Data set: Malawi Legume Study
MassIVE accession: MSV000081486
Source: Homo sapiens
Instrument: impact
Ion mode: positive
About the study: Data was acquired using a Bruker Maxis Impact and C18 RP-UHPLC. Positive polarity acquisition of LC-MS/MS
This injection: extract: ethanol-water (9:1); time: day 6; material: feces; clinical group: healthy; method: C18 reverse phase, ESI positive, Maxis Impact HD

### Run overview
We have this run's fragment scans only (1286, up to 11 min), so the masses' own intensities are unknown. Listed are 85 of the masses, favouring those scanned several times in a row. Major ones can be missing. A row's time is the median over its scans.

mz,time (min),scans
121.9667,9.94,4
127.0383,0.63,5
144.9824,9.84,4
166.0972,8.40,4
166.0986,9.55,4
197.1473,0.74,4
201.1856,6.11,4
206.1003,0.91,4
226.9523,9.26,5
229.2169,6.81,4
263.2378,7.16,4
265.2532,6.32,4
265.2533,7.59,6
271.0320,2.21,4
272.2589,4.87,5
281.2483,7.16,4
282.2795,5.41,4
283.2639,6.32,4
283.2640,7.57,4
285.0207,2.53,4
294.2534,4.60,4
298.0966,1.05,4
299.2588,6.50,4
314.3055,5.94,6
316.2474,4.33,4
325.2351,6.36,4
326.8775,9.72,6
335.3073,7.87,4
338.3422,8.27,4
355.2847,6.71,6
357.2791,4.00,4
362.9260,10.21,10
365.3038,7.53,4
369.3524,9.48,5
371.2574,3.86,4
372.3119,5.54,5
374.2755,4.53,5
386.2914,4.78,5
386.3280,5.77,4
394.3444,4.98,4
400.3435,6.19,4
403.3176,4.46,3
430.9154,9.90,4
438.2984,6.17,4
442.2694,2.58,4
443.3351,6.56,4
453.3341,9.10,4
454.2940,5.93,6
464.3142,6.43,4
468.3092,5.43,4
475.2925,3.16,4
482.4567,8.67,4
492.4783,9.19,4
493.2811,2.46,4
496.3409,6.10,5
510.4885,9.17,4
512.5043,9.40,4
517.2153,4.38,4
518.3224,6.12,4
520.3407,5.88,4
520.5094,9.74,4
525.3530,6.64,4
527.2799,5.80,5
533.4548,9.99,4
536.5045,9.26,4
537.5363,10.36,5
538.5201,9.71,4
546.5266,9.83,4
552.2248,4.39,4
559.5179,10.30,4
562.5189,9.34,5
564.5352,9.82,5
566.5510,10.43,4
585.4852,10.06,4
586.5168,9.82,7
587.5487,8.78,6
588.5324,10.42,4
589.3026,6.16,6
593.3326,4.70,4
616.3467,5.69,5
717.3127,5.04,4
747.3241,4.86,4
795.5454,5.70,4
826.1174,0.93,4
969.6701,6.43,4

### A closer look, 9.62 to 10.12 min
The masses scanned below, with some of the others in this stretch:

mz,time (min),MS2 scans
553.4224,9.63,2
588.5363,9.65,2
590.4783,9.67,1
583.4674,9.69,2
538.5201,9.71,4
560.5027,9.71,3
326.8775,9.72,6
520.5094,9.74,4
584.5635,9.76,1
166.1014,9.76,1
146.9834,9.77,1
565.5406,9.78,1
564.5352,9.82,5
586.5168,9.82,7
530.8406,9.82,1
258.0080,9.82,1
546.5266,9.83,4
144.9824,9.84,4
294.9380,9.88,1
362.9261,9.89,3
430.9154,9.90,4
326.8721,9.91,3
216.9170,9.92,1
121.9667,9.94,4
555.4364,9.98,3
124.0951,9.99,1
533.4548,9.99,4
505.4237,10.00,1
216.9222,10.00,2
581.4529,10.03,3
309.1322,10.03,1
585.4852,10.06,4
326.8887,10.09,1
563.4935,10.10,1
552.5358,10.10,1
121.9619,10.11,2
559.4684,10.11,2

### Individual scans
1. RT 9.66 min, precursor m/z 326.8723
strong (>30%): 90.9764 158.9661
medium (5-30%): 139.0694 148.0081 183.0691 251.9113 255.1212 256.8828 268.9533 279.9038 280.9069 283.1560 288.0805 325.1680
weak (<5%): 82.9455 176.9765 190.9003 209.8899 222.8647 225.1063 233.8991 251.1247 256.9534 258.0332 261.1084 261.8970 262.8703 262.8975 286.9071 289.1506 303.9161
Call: Reads as inorganic or metal-containing ion. A better scan would help confirm this.

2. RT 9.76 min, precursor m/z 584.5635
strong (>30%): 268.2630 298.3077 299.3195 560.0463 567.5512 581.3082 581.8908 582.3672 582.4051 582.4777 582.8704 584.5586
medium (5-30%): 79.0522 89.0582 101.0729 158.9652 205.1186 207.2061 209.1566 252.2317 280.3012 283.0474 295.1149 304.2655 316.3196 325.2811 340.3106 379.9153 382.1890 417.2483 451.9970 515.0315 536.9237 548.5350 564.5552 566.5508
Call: Best ion formula, uncertain: C36H74NO4+. Much of the strong signal is not assigned to this ion.

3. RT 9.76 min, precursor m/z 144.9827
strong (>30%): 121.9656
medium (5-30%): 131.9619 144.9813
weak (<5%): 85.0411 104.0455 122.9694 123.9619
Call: Reads as inorganic or metal-containing ion.

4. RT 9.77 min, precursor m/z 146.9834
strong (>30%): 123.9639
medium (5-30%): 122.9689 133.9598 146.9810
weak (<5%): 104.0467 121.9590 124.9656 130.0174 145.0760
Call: Reads as inorganic or metal-containing ion.

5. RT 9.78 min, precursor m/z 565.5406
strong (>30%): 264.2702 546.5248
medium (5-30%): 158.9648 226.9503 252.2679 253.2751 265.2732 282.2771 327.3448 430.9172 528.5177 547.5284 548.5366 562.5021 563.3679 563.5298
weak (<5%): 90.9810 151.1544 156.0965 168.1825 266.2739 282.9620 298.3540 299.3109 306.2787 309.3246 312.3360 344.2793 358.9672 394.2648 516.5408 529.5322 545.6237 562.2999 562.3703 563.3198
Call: Tentatively the lipid Cer 36:2;O2 (C36H69NO3, [M+H]+). What was isolated is the M+1 isotope of that ion.

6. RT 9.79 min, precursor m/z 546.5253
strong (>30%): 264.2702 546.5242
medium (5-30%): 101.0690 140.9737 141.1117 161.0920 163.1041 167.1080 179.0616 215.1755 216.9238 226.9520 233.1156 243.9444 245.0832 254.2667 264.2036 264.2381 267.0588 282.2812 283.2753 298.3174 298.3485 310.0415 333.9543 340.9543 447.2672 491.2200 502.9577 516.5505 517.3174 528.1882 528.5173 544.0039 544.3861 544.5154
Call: Composition C36H68NO2+; not identified further.

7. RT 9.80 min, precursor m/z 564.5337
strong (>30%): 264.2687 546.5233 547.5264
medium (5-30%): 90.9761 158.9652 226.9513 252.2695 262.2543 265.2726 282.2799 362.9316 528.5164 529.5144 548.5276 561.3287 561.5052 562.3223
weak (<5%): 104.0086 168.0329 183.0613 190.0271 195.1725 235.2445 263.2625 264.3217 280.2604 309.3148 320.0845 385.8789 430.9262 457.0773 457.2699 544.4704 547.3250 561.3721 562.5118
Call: [M+H]+ of Cer 18:1;O2/18:1, C36H69NO3 (rule-based lipid annotation).
Assigned peaks: 252.2695 = C17H34N+; 262.2543 = C18H32N+; 264.2687 = C18H34N+; 282.2799 = C18H36NO+; 528.5164 = C36H66NO+; 546.5233 = C36H68NO2+

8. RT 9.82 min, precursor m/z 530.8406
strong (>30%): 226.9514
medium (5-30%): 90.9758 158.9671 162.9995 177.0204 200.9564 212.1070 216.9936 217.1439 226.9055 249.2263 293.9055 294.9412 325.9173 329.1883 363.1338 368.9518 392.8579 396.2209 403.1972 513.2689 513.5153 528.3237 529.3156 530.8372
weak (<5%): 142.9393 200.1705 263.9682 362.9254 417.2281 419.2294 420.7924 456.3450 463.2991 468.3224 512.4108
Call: Reads as inorganic or metal-containing ion. A better scan would help confirm this.

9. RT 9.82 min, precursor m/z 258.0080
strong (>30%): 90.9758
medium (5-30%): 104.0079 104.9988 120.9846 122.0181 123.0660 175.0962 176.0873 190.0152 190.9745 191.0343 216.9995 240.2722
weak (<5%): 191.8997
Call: Reads as inorganic or metal-containing ion.

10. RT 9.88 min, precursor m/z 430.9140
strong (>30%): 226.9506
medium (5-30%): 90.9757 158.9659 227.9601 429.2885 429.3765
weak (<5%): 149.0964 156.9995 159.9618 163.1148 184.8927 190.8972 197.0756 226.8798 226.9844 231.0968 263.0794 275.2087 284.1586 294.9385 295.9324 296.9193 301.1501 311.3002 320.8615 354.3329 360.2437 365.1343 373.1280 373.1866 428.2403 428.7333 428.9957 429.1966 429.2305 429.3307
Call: Reads as salt cluster ion.

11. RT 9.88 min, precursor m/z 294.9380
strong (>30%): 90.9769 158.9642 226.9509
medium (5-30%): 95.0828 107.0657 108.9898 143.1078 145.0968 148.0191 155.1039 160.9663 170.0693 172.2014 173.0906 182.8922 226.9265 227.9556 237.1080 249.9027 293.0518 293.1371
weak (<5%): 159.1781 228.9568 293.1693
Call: Reads as salt cluster ion. A better scan would help confirm this.

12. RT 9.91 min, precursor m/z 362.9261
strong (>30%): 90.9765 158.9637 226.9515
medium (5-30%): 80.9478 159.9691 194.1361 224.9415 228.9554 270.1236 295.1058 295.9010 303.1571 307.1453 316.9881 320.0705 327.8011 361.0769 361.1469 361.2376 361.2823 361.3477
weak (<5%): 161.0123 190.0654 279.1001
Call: Reads as salt cluster ion.

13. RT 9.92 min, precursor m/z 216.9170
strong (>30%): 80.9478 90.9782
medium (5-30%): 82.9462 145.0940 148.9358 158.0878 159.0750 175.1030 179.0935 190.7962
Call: Reads as inorganic or metal-containing ion. A better scan would help confirm this.

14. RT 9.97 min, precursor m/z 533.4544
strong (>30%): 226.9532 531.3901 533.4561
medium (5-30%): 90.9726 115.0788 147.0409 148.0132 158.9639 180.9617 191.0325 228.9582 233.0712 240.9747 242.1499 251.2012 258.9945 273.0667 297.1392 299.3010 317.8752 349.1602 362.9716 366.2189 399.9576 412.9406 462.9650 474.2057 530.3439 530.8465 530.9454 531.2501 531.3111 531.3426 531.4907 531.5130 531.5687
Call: Composition C32H62NaO4+; not identified further. Another ion of the same compound would help confirm this. Much of the strong signal is not assigned to this ion.

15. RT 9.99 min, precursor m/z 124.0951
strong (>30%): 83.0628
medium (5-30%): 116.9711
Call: Best ion formula, uncertain: C7H11N2+. What was isolated is the M+1 isotope of that ion.

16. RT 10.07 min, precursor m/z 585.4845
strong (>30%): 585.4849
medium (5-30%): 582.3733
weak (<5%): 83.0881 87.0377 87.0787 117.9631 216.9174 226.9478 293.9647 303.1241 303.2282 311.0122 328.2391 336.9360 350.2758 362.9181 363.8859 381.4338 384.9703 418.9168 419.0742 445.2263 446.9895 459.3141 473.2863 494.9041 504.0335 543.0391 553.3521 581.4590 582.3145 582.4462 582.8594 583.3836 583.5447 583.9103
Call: Best ion formula, uncertain: C36H66NaO4+. A better scan would help confirm this.

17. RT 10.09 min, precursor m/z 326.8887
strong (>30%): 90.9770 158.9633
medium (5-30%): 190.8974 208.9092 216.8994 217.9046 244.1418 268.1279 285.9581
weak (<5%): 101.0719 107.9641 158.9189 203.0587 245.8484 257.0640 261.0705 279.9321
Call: Reads as inorganic or metal-containing ion.

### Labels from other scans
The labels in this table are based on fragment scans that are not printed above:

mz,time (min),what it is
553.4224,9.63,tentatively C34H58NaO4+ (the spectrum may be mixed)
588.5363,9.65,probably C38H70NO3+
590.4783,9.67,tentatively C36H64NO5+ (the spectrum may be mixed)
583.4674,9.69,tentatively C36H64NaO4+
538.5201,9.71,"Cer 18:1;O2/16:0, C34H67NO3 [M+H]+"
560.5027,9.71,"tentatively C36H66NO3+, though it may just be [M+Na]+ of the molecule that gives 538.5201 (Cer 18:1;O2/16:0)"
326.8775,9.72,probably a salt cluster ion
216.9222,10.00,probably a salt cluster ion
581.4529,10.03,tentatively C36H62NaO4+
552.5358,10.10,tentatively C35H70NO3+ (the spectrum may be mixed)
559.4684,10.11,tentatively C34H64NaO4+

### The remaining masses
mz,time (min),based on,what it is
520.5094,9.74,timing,probably [M+H-H2O]+ of the molecule that gives 538.5201 (Cer 18:1;O2/16:0)
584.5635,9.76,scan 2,tentatively C36H74NO4+ (the spectrum may be mixed)
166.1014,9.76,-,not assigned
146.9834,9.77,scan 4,probably an inorganic or metal-containing ion
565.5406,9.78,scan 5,perhaps an isotope peak of C36H70NO3+
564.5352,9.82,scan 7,"Cer 18:1;O2/18:1, C36H69NO3 [M+H]+"
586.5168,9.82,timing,probably [M+Na]+ of the molecule that gives 564.5352 (Cer 18:1;O2/18:1)
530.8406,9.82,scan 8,probably an inorganic or metal-containing ion
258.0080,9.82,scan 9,probably an inorganic or metal-containing ion
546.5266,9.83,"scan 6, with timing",probably [M+H-H2O]+ of the molecule that gives 564.5352 (Cer 18:1;O2/18:1)
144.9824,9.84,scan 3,probably an inorganic or metal-containing ion
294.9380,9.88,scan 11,probably a salt cluster ion
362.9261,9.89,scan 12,probably a salt cluster ion
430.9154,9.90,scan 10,probably a salt cluster ion
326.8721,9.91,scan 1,probably an inorganic or metal-containing ion
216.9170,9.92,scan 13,probably an inorganic or metal-containing ion
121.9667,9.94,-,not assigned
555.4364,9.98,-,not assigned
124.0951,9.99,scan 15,perhaps an isotope peak of C7H11N2+
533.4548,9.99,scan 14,probably C32H62NaO4+ (the spectrum may be mixed)
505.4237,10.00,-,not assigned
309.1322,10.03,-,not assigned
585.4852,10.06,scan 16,tentatively C36H66NaO4+
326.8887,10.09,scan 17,probably an inorganic or metal-containing ion
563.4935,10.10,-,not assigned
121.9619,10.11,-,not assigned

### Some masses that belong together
- At 9.71 min, 2 masses probably come from one molecule, Cer 18:1;O2/16:0 (C34H67NO3): 538.5201 [M+H]+ and 520.5094 [M+H-H2O]+.
- At 9.82 min, 3 masses probably come from one molecule, Cer 18:1;O2/18:1 (C36H69NO3): 564.5352 [M+H]+, 586.5168 [M+Na]+ and 546.5266 [M+H-H2O]+.